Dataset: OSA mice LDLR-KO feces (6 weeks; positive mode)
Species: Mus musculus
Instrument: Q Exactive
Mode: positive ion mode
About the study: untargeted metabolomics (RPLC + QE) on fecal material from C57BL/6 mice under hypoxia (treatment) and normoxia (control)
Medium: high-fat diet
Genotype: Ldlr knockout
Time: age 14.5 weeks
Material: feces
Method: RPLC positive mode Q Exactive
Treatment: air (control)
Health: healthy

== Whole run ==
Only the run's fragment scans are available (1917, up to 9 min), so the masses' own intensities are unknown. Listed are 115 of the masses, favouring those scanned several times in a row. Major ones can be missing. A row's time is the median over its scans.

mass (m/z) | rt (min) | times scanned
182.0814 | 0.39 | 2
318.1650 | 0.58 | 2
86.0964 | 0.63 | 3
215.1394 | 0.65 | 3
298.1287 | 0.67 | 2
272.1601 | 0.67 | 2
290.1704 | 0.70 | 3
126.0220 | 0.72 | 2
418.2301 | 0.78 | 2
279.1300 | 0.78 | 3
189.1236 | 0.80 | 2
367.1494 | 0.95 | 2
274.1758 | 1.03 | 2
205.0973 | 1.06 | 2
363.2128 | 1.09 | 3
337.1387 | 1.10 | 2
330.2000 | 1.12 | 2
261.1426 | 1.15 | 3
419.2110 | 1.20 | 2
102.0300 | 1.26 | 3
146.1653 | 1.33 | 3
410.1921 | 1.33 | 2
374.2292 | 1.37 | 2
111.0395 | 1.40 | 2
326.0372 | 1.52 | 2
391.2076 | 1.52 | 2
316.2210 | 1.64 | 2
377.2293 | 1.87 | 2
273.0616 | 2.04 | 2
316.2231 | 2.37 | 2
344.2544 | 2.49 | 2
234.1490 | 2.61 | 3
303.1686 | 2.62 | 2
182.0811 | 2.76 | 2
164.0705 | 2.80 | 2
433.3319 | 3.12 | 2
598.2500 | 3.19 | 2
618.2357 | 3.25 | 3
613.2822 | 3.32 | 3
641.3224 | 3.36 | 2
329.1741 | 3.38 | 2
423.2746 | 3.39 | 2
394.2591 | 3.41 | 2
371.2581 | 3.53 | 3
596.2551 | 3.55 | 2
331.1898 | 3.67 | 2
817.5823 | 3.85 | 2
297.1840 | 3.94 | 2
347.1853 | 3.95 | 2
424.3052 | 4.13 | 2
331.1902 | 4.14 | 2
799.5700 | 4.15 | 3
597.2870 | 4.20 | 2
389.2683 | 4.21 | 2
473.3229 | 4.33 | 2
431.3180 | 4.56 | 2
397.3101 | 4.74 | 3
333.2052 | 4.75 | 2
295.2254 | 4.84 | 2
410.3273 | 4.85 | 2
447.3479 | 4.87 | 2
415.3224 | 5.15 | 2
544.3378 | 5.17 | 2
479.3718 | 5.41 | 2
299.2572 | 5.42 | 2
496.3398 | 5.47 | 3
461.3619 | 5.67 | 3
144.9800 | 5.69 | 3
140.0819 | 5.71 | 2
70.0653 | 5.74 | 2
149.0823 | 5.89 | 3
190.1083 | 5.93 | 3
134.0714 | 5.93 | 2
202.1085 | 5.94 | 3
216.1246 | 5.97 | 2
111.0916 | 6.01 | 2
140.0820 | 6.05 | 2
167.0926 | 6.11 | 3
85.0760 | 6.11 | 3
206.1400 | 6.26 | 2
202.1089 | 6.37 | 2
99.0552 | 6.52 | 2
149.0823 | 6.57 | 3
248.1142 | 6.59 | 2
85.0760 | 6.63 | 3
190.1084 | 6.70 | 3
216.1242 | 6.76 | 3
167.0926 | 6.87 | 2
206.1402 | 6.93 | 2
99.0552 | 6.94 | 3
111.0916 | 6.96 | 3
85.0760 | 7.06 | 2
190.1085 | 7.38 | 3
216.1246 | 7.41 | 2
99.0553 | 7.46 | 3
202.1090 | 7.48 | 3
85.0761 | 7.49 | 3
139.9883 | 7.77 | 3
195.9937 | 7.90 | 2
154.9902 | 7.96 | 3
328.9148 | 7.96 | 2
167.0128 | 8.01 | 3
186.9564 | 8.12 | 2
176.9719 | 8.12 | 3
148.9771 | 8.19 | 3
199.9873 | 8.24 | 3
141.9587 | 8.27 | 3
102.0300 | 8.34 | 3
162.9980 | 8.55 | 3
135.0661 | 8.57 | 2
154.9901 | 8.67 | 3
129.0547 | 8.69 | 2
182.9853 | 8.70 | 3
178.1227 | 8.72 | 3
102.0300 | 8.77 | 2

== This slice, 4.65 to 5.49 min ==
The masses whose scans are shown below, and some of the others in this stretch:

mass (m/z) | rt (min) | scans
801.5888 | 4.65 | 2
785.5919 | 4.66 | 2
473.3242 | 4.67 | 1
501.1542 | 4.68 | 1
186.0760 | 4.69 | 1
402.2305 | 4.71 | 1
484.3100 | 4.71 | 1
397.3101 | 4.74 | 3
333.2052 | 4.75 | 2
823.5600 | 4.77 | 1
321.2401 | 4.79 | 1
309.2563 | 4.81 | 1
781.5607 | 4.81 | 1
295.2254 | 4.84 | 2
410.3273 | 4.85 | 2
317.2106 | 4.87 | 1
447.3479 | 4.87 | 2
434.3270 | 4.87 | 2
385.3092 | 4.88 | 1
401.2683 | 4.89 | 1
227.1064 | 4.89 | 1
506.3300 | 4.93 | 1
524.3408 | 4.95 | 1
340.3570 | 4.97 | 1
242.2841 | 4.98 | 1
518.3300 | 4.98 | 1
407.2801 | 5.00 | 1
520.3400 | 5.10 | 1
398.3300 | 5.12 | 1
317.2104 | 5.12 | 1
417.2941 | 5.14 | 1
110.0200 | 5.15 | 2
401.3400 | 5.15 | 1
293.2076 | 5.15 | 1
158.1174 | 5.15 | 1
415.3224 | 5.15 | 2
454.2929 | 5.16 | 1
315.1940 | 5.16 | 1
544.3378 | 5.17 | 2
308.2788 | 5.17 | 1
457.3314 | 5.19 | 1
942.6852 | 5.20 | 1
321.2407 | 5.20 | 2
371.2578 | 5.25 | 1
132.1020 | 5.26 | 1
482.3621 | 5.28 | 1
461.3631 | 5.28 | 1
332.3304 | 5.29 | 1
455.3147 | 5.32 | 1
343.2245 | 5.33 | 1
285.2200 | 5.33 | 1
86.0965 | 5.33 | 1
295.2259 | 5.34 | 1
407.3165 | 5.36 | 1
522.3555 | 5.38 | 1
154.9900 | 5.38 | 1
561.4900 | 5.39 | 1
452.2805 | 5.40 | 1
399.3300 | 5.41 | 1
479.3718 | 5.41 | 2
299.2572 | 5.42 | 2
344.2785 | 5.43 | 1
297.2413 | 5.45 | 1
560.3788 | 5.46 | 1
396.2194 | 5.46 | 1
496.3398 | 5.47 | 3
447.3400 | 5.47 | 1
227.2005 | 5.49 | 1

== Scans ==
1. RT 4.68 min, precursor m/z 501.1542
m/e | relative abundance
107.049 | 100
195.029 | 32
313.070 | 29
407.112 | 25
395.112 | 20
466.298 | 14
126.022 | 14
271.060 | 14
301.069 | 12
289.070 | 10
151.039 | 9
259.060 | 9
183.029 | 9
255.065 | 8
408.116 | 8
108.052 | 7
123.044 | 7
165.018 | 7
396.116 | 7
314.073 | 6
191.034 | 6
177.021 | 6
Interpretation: C29H25O8+; most likely C29H24O8 as [M+H]+. No structure assigned. Confidence 0.95. Class: Diarylheptanoids.
Annotated peaks: 407.112 = C23H19O7+ (C6H6O lost); 395.112 = C22H19O7+; 313.070 = C17H13O6+; 301.069 = C16H13O6+; 289.070 = C15H13O6+; 271.060 = C15H11O5+; 259.060 = C14H11O5+; 255.065 = C15H11O4+; 195.029 = C9H7O5+; 191.034 = C10H7O4+; 183.029 = C8H7O5+; 165.018 = C8H5O4+; 151.039 = C8H7O3+; 123.044 = C7H7O2+; 107.049 = C7H7O+
Chance of each structure for C29H24O8 [M+H]+: gericudranin D, O=C1c2c(O)c(Cc3ccc(O)cc3)c(O)c(Cc3ccc(O)cc3)c2OC(c2ccc(O)cc2)C1O: 13%; something else: 87%

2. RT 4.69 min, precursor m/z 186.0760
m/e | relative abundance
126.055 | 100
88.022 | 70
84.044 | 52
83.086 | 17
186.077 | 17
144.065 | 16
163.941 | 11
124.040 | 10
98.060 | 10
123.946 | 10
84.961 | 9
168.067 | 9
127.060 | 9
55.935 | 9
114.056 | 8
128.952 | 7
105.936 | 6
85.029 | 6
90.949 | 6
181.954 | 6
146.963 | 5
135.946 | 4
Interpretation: The ion is C8H12NO4+. Confidence 0.95.
Annotated peaks: 186.077 = C8H12NO4+ precursor; 144.065 = C6H10NO3+ (C2H2O lost); 126.055 = C6H8NO2+ (C2H4O2 lost); 124.040 = C6H6NO2+ (C2H6O2 lost); 98.060 = C5H8NO+ (C3H4O3 lost); 85.029 = C4H5O2+; 84.044 = C4H6NO+; 83.086 = C6H11+

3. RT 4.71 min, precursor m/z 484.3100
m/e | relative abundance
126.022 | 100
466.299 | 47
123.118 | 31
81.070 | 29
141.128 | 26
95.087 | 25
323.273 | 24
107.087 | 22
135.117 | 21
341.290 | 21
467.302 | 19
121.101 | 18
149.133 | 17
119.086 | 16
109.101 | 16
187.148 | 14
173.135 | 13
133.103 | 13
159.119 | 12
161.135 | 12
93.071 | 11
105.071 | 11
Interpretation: Best ion formula, uncertain: C26H46NO5S+. Another ion of the same compound would help confirm this. Confidence 0.78.
Annotated peaks: 466.299 = C26H44NO4S+ (H2O lost); 323.273 = C24H35+; 187.148 = C14H19+; 173.135 = C10H21S+; 149.133 = C11H17+; 141.128 = C9H17O+; 135.117 = C10H15+; 126.022 = C2H8NO3S+; 121.101 = C9H13+; 119.086 = C9H11+; 109.101 = C8H13+; 95.087 = C7H11+; 93.071 = C7H9+; 81.070 = C6H9+

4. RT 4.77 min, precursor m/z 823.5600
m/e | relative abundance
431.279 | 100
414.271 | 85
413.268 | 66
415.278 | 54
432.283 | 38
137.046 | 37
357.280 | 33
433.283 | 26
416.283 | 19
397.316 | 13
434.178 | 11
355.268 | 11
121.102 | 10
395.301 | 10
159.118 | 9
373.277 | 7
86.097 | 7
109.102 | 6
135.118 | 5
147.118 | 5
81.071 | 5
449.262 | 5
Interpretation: By mass alone: 109.102 C8H13+, 86.097 C5H12N+.

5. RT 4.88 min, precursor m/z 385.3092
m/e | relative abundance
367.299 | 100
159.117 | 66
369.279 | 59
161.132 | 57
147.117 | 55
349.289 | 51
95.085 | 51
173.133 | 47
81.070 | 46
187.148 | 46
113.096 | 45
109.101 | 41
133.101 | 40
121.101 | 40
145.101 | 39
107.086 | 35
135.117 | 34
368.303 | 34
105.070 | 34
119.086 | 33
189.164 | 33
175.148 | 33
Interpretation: The ion is C26H41O2+. Confidence 1.00.
Annotated peaks: 369.279 = C25H37O2+ (CH4 lost); 367.299 = C26H39O+ (H2O lost); 349.289 = C26H37+ (2 H2O lost); 189.164 = C14H21+; 187.148 = C14H19+; 175.148 = C13H19+; 173.133 = C13H17+; 161.132 = C12H17+; 159.117 = C12H15+; 147.117 = C11H15+; 145.101 = C11H13+; 135.117 = C10H15+; 133.101 = C10H13+; 121.101 = C9H13+; 119.086 = C9H11+; 113.096 = C7H13O+; 109.101 = C8H13+; 107.086 = C8H11+; 105.070 = C8H9+; 95.085 = C7H11+; 81.070 = C6H9+

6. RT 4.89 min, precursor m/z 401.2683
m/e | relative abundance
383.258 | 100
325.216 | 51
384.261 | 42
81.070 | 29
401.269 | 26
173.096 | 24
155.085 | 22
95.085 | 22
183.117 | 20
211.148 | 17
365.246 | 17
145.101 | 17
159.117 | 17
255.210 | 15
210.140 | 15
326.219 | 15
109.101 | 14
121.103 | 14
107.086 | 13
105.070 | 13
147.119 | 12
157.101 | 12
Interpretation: The ion is C25H37O4+. Confidence 0.99.
Annotated peaks: 401.269 = C25H37O4+ precursor; 383.258 = C25H35O3+ (H2O lost); 365.246 = C25H33O2+ (2 H2O lost); 325.216 = C22H29O2+ (C3H8O2 lost); 255.210 = C19H27+; 211.148 = C16H19+; 210.140 = C16H18+•; 183.117 = C14H15+; 173.096 = C12H13O+; 159.117 = C12H15+; 157.101 = C12H13+; 155.085 = C12H11+; 145.101 = C11H13+; 109.101 = C8H13+; 107.086 = C8H11+; 105.070 = C8H9+; 95.085 = C7H11+; 81.070 = C6H9+
Chance of each structure for C25H36O4 [M+H]+: Neocyclocitrinol C, CC(=CC(O)C(C)O)C1CCC2C3=CC(=O)C4CC(=CCC(O)C4)C3CCC12C: 10%; Cyclocitrinol, CC(O)C=CC(C)(O)C1CCC2C3=CC(=O)C4CC(=CCC(O)C4)C3CCC21C: 9%; Isocyclocitrinol B, CC=CC(O)C(C)(O)C1CCC2C3=CC(=O)C4CC(=CCC(O)C4)C3CCC21C: 5%; something else: 76%

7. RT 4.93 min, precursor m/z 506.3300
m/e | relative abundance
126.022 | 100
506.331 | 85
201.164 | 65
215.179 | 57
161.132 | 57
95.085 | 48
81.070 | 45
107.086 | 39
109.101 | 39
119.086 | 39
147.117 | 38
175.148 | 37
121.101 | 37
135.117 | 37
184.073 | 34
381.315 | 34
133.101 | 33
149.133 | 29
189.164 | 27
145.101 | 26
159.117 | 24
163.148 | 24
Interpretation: The ion is best explained as C29H48NO4S+.
Annotated peaks: 506.331 = C29H48NO4S+ precursor; 381.315 = C27H41O+; 215.179 = C16H23+; 201.164 = C15H21+; 189.164 = C14H21+; 175.148 = C13H19+; 163.148 = C12H19+; 161.132 = C12H17+; 159.117 = C12H15+; 149.133 = C11H17+; 147.117 = C11H15+; 145.101 = C11H13+; 135.117 = C10H15+; 133.101 = C10H13+; 126.022 = C2H8NO3S+; 121.101 = C9H13+; 119.086 = C9H11+; 109.101 = C8H13+; 107.086 = C8H11+; 95.085 = C7H11+; 81.070 = C6H9+

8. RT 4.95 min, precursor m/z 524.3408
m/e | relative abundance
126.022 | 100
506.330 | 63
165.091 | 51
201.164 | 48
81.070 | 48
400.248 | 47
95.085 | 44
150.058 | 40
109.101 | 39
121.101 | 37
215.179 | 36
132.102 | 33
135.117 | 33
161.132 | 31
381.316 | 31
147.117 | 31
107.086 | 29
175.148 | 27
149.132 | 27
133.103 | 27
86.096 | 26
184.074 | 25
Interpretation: The ion is C29H50NO5S+. Confidence 1.00. Class: Steroids and steroid derivatives.
Annotated peaks: 506.330 = C29H48NO4S+ (H2O lost); 381.316 = C27H41O+; 215.179 = C16H23+; 201.164 = C15H21+; 175.148 = C13H19+; 165.091 = C10H13O2+; 161.132 = C12H17+; 150.058 = C5H12NO2S+; 149.132 = C11H17+; 147.117 = C11H15+; 135.117 = C10H15+; 132.102 = C6H14NO2+; 126.022 = C2H8NO3S+; 121.101 = C9H13+; 109.101 = C8H13+; 107.086 = C8H11+; 95.085 = C7H11+; 86.096 = C5H12N+; 81.070 = C6H9+

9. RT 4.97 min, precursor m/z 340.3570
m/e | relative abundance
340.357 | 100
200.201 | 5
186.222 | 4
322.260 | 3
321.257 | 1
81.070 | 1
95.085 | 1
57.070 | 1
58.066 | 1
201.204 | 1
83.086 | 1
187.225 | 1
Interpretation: The ion is C22H46NO+. Confidence 1.00.
Annotated peaks: 340.357 = C22H46NO+ precursor; 200.201 = C12H26NO+; 186.222 = C12H28N+; 95.085 = C7H11+; 83.086 = C6H11+; 81.070 = C6H9+; 58.066 = C3H8N+; 57.070 = C4H9+

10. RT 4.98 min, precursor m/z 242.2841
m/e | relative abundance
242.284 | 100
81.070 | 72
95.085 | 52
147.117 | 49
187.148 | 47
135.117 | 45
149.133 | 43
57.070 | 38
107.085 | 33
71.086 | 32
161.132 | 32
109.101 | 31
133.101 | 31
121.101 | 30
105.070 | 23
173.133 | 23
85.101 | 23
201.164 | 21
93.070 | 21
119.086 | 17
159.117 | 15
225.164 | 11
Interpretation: The ion is C16H36N+.

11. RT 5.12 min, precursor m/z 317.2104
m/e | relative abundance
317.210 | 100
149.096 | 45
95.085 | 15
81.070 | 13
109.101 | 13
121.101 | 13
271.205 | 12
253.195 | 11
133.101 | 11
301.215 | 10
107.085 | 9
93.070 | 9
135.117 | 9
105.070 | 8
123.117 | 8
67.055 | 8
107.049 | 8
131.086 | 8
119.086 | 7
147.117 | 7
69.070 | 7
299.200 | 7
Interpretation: The ion is C20H29O3+. Confidence 1.00.
Annotated peaks: 317.210 = C20H29O3+ precursor; 299.200 = C20H27O2+ (H2O lost); 271.205 = C19H27O+ (CH2O2 lost); 253.195 = C19H25+ (CH2O2 + H2O lost); 149.096 = C10H13O+; 147.117 = C11H15+; 135.117 = C10H15+; 133.101 = C10H13+; 131.086 = C10H11+; 123.117 = C9H15+; 121.101 = C9H13+; 119.086 = C9H11+; 109.101 = C8H13+; 107.085 = C8H11+; 107.049 = C7H7O+; 105.070 = C8H9+; 95.085 = C7H11+; 93.070 = C7H9+; 81.070 = C6H9+; 69.070 = C5H9+; 67.055 = C5H7+

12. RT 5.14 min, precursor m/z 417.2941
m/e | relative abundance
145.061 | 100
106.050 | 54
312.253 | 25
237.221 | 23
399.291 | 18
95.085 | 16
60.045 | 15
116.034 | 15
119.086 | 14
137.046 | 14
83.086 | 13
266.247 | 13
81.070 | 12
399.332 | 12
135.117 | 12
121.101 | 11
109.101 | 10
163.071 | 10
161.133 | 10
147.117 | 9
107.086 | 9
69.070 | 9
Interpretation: C21H41N2O6+; most likely C21H40N2O6 as [M+H]+. No structure assigned. A better scan would help confirm this. Confidence 0.75.
Annotated peaks: 312.253 = C18H34NO3+; 266.247 = C17H32NO+; 237.221 = C16H29O+; 163.071 = C5H11N2O4+; 161.133 = C12H17+; 147.117 = C11H15+; 145.061 = C5H9N2O3+; 135.117 = C10H15+; 121.101 = C9H13+; 119.086 = C9H11+; 116.034 = C4H6NO3+; 109.101 = C8H13+; 107.086 = C8H11+; 106.050 = C3H8NO3+; 95.085 = C7H11+; 83.086 = C6H11+; 81.070 = C6H9+; 69.070 = C5H9+; 60.045 = C2H6NO+
Chance of each structure for C21H40N2O6 [M+H]+: CCCCCCCCCCCCCC(O)CC(=O)NCC(=O)NC(CO)C(=O)O (in silico): 11%; CC(C)CCCCCCCCCCC(O)CC(=O)NCC(=O)NC(CO)C(=O)O (in silico): 4%; something else: 85%

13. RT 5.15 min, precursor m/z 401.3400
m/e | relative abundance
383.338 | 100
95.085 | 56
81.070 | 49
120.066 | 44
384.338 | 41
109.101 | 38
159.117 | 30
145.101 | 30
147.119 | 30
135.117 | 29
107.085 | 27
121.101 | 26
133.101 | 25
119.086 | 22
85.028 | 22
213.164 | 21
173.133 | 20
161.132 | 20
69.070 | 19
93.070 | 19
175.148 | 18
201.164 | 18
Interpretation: The ion is C27H45O2+. Confidence 0.99.
Annotated peaks: 213.164 = C16H21+; 201.164 = C15H21+; 175.148 = C13H19+; 173.133 = C13H17+; 161.132 = C12H17+; 159.117 = C12H15+; 145.101 = C11H13+; 135.117 = C10H15+; 133.101 = C10H13+; 121.101 = C9H13+; 119.086 = C9H11+; 109.101 = C8H13+; 107.085 = C8H11+; 95.085 = C7H11+; 93.070 = C7H9+; 85.028 = C4H5O2+; 81.070 = C6H9+; 69.070 = C5H9+

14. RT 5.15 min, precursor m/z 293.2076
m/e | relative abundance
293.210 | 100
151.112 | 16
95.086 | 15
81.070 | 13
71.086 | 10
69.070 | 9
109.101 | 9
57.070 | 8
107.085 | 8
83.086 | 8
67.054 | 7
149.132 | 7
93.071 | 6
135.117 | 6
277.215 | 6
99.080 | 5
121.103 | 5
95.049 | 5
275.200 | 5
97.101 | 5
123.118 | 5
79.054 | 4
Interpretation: Level 4: C16H30O3 | [M+Na]+.
Annotated peaks: 293.210 = C16H30NaO3+ precursor; 275.200 = C16H28NaO2+ (H2O lost); 151.112 = C10H15O+; 149.132 = C11H17+; 135.117 = C10H15+; 109.101 = C8H13+; 107.085 = C8H11+; 99.080 = C6H11O+; 97.101 = C7H13+; 95.086 = C7H11+; 95.049 = C6H7O+; 93.071 = C7H9+; 83.086 = C6H11+; 81.070 = C6H9+; 79.054 = C6H7+; 71.086 = C5H11+; 69.070 = C5H9+; 67.054 = C5H7+; 57.070 = C4H9+

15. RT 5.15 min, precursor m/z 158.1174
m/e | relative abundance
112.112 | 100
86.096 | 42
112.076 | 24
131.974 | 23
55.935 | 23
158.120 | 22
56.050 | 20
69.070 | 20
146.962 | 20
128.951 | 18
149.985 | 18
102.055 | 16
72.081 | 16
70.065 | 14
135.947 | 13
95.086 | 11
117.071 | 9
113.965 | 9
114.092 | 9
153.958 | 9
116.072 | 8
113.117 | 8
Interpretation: The ion is C8H16NO2+. Confidence 0.99.
Annotated peaks: 114.092 = C6H12NO+ (C2H4O lost); 112.112 = C7H14N+ (CH2O2 lost); 112.076 = C6H10NO+ (C2H6O lost); 102.055 = C4H8NO2+ (C4H8 lost); 95.086 = C7H11+ (CH5NO2 lost); 86.096 = C5H12N+ (C3H4O2 lost); 72.081 = C4H10N+ (C4H6O2 lost); 70.065 = C4H8N+ (C4H8O2 lost); 69.070 = C5H9+ (C3H7NO2 lost); 56.050 = C3H6N+

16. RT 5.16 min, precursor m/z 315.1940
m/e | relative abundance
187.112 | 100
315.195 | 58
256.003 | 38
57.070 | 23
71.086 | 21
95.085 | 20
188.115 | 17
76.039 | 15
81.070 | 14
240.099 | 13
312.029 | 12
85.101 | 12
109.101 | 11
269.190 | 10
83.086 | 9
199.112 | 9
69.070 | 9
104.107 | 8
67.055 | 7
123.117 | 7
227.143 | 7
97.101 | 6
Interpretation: Tentatively CC(C)c1ccc2c(c1)C(=O)CC1C(C)(C(=O)O)CCCC21C (C20H26O3, [M+H]+). Confidence 0.52.
Annotated peaks: 315.195 = C20H27O3+ precursor; 269.190 = C19H25O+ (CH2O2 lost); 227.143 = C16H19O+ (C4H8O2 lost); 199.112 = C14H15O+; 187.112 = C13H15O+; 123.117 = C9H15+; 109.101 = C8H13+; 97.101 = C7H13+; 95.085 = C7H11+; 85.101 = C6H13+; 83.086 = C6H11+; 81.070 = C6H9+; 71.086 = C5H11+; 69.070 = C5H9+; 67.055 = C5H7+; 57.070 = C4H9+
Chance of each structure for C20H26O3 [M+H]+: CC(C)c1ccc2c(c1)C(=O)CC1C(C)(C(=O)O)CCCC21C: 52%; CC(C)c1ccc2c(c1)C(=O)CC1C(C)(OC=O)CCCC21C: 8%; CC(C)c1ccc2c(c1)C(=O)CC1(C)C(C(=O)O)CCCC21C: 5%; something else: 35%

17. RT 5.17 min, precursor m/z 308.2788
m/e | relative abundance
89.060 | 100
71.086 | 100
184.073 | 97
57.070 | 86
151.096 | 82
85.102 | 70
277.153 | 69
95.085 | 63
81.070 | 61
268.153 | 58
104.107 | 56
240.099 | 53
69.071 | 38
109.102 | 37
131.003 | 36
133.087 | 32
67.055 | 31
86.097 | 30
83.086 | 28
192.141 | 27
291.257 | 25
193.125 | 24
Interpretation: By mass alone: 104.107 C5H14NO+, 95.085 C7H11+, 89.060 C4H9O2+, 86.097 C5H12N+, 85.102 C6H13+, 83.086 C6H11+, 81.070 C6H9+, 71.086 C5H11+, 69.071 C5H9+, 67.055 C5H7+, 57.070 C4H9+.

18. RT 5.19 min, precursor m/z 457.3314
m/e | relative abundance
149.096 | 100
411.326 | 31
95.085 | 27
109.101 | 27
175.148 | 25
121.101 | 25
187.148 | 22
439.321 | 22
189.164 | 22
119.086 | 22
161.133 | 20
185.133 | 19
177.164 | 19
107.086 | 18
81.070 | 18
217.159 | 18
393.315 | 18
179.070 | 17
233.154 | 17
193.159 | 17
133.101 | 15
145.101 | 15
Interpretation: C29H45O4+; most likely C29H44O4 as [M+H]+. No structure assigned. Confidence 0.86.
Annotated peaks: 439.321 = C29H43O3+ (H2O lost); 411.326 = C28H43O2+ (CH2O2 lost); 393.315 = C28H41O+ (CH2O2 + H2O lost); 233.154 = C15H21O2+; 217.159 = C15H21O+; 193.159 = C13H21O+; 189.164 = C14H21+; 187.148 = C14H19+; 185.133 = C14H17+; 179.070 = C10H11O3+; 177.164 = C13H21+; 175.148 = C13H19+; 161.133 = C12H17+; 149.096 = C10H13O+; 145.101 = C11H13+; 133.101 = C10H13+; 121.101 = C9H13+; 119.086 = C9H11+; 109.101 = C8H13+; 107.086 = C8H11+; 95.085 = C7H11+; 81.070 = C6H9+
Chance of each structure for C29H44O4 [M+H]+: 30-Norhederagenin, C=C1CCC2(C(=O)O)CCC3(C)C(=CCC4C5(C)CCC(O)C(C)(CO)C5CCC43C)C2C1: 11%; CC(C)=CCCC1=C2C(CC3(C)C2CC(O)C2C4(C)CCC(O)C(C)C4CCC23C)OC1=O: 4%; something else: 85%

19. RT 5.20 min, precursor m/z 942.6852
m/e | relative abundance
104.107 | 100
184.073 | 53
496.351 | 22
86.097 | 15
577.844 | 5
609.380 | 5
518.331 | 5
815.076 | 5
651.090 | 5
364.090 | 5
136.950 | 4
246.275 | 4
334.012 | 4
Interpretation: By mass alone: 104.107 C5H14NO+, 86.097 C5H12N+.

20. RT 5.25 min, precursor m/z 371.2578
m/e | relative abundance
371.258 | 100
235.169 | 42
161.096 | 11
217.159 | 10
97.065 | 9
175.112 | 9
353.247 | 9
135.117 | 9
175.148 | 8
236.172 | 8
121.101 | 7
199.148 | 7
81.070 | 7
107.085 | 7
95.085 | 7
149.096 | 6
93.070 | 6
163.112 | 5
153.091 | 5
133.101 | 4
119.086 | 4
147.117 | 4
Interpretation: C24H34O3, [M+H]+, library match (level 2). SMILES CC(CCC(=O)O)C1CCC2C3=CC=C4CC(=O)CCC4(C)C3CCC21C.
Annotated peaks: 371.258 = C24H35O3+ precursor; 353.247 = C24H33O2+ (H2O lost); 235.169 = C15H23O2+; 217.159 = C15H21O+; 199.148 = C15H19+; 175.148 = C13H19+; 175.112 = C12H15O+; 163.112 = C11H15O+; 161.096 = C11H13O+; 153.091 = C9H13O2+; 149.096 = C10H13O+; 147.117 = C11H15+; 135.117 = C10H15+; 133.101 = C10H13+; 121.101 = C9H13+; 119.086 = C9H11+; 107.085 = C8H11+; 97.065 = C6H9O+; 95.085 = C7H11+

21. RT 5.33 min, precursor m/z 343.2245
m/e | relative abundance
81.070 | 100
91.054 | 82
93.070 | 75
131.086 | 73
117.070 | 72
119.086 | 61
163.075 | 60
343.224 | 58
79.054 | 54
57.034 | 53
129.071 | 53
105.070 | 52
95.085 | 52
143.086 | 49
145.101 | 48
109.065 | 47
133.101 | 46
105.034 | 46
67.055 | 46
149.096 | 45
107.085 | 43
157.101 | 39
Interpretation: The ion is C22H31O3+. Possibly formed in the source. Confidence 1.00.
Annotated peaks: 343.224 = C22H31O3+ precursor; 163.075 = C10H11O2+; 157.101 = C12H13+; 149.096 = C10H13O+; 145.101 = C11H13+; 143.086 = C11H11+; 133.101 = C10H13+; 131.086 = C10H11+; 119.086 = C9H11+; 117.070 = C9H9+; 109.065 = C7H9O+; 107.085 = C8H11+; 105.070 = C8H9+; 105.034 = C7H5O+; 95.085 = C7H11+; 93.070 = C7H9+; 91.054 = C7H7+; 81.070 = C6H9+; 79.054 = C6H7+; 67.055 = C5H7+; 57.034 = C3H5O+

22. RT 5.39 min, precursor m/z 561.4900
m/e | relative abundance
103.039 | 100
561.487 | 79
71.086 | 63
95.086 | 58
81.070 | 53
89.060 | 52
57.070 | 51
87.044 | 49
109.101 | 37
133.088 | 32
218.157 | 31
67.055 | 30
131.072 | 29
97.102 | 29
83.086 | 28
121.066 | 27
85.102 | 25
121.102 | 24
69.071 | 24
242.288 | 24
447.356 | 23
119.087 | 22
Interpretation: The ion is C36H65O4+. A better scan would help confirm this. Confidence 0.90.
Annotated peaks: 561.487 = C36H65O4+ precursor; 109.101 = C8H13+; 103.039 = C4H7O3+; 95.086 = C7H11+; 87.044 = C4H7O2+; 85.102 = C6H13+; 83.086 = C6H11+; 81.070 = C6H9+; 71.086 = C5H11+; 69.071 = C5H9+; 67.055 = C5H7+; 57.070 = C4H9+
Chance of each structure for C36H66O5 [M+H-H2O]+: CCCCCCC(O)CC=CCCCCCCCC(=O)OC(=O)CCCCCCCC=CCC(O)CCCCCC: 3%; CCCCCC=CCC(CCCCCCCCC(=O)O)OC(CC=CCCCCC)CCCCCCCCC(=O)O: 3%; CCCCCCC(CC=CCCCCCCCC(=O)O)OC(CC=CCCCCCCCC(=O)O)CCCCCC: 3%; CCCCCCC(O)CC=CCCCCCCCC(=O)OC(CC=CCCCCCCCC(=O)O)CCCCCC: 3%; something else: 88%

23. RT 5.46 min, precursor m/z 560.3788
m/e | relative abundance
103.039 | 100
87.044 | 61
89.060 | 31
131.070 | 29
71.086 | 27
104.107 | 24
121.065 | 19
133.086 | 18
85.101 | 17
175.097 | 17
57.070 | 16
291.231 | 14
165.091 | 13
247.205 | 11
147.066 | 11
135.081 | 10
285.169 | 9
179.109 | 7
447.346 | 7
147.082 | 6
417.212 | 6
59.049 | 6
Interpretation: The ion is C29H54NO9+. Confidence 0.99.
Annotated peaks: 447.346 = C28H47O4+; 417.212 = C20H33O9+; 291.231 = C19H31O2+; 285.169 = C15H25O5+; 247.205 = C17H27O+; 175.097 = C8H15O4+; 165.091 = C10H13O2+; 147.066 = C6H11O4+; 135.081 = C9H11O+; 133.086 = C6H13O3+; 131.070 = C6H11O3+; 121.065 = C8H9O+; 103.039 = C4H7O3+; 89.060 = C4H9O2+; 87.044 = C4H7O2+; 85.101 = C6H13+; 71.086 = C5H11+; 59.049 = C3H7O+; 57.070 = C4H9+

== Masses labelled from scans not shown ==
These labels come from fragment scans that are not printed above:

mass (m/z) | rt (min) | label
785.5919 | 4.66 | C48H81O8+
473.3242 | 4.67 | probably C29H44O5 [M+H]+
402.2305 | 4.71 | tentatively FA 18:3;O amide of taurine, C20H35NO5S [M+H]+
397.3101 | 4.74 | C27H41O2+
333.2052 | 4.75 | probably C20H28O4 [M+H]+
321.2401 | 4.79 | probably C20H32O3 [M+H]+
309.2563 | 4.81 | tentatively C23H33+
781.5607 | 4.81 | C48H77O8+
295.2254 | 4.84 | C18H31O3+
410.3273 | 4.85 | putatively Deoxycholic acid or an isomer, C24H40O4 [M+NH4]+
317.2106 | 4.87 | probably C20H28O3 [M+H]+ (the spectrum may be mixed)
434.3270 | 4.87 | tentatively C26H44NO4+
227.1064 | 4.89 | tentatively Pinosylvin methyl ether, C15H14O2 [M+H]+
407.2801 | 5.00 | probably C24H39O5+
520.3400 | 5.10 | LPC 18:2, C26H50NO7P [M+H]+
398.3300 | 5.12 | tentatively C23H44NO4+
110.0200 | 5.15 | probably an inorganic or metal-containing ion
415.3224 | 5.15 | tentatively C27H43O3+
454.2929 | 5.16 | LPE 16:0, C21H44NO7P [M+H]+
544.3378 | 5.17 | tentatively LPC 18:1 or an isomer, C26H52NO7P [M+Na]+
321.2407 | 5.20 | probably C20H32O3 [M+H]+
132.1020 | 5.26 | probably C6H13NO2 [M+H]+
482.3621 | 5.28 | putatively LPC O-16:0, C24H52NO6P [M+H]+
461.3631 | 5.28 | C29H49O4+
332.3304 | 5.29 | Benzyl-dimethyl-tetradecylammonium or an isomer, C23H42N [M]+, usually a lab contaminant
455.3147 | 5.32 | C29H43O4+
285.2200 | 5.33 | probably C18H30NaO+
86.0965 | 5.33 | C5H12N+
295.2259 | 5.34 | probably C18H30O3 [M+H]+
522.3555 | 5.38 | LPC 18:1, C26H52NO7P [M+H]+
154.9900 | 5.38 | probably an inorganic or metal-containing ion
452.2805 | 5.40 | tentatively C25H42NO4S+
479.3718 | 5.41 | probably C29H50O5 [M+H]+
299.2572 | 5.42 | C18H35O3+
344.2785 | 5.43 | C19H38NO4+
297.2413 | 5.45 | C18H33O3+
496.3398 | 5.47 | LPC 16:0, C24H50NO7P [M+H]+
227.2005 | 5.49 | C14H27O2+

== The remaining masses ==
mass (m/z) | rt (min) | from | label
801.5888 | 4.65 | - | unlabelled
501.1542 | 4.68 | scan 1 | probably C29H24O8 [M+H]+
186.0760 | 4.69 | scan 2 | C8H12NO4+
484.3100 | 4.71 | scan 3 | tentatively C26H46NO5S+
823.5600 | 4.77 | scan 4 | unlabelled
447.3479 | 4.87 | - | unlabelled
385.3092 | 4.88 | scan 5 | C26H41O2+
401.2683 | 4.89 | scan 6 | C25H37O4+
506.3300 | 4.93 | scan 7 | C29H48NO4S+
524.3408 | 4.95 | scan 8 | C29H50NO5S+
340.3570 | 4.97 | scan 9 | C22H46NO+
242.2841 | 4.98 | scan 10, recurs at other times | probably C16H36N+ (perhaps background, or a peak's tail)
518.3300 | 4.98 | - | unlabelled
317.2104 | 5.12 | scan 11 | C20H29O3+
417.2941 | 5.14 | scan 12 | probably C21H40N2O6 [M+H]+
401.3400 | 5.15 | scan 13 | C27H45O2+
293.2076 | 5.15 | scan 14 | probably C16H30O3 [M+Na]+
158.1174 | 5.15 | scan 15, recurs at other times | C8H16NO2+ (perhaps background, or a peak's tail)
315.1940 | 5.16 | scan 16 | tentatively CC(C)c1ccc2c(c1)C(=O)CC1C(C)(C(=O)O)CCCC21C, C20H26O3 [M+H]+
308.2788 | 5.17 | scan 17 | unlabelled
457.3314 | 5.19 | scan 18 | probably C29H44O4 [M+H]+
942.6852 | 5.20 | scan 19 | unlabelled
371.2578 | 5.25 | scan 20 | putatively CC(CCC(=O)O)C1CCC2C3=CC=C4CC(=O)CCC4(C)C3CCC21C, C24H34O3 [M+H]+
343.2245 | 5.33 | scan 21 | C22H31O3+
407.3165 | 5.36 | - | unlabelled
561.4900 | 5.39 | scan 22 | probably C36H65O4+
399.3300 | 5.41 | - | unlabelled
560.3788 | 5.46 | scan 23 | C29H54NO9+
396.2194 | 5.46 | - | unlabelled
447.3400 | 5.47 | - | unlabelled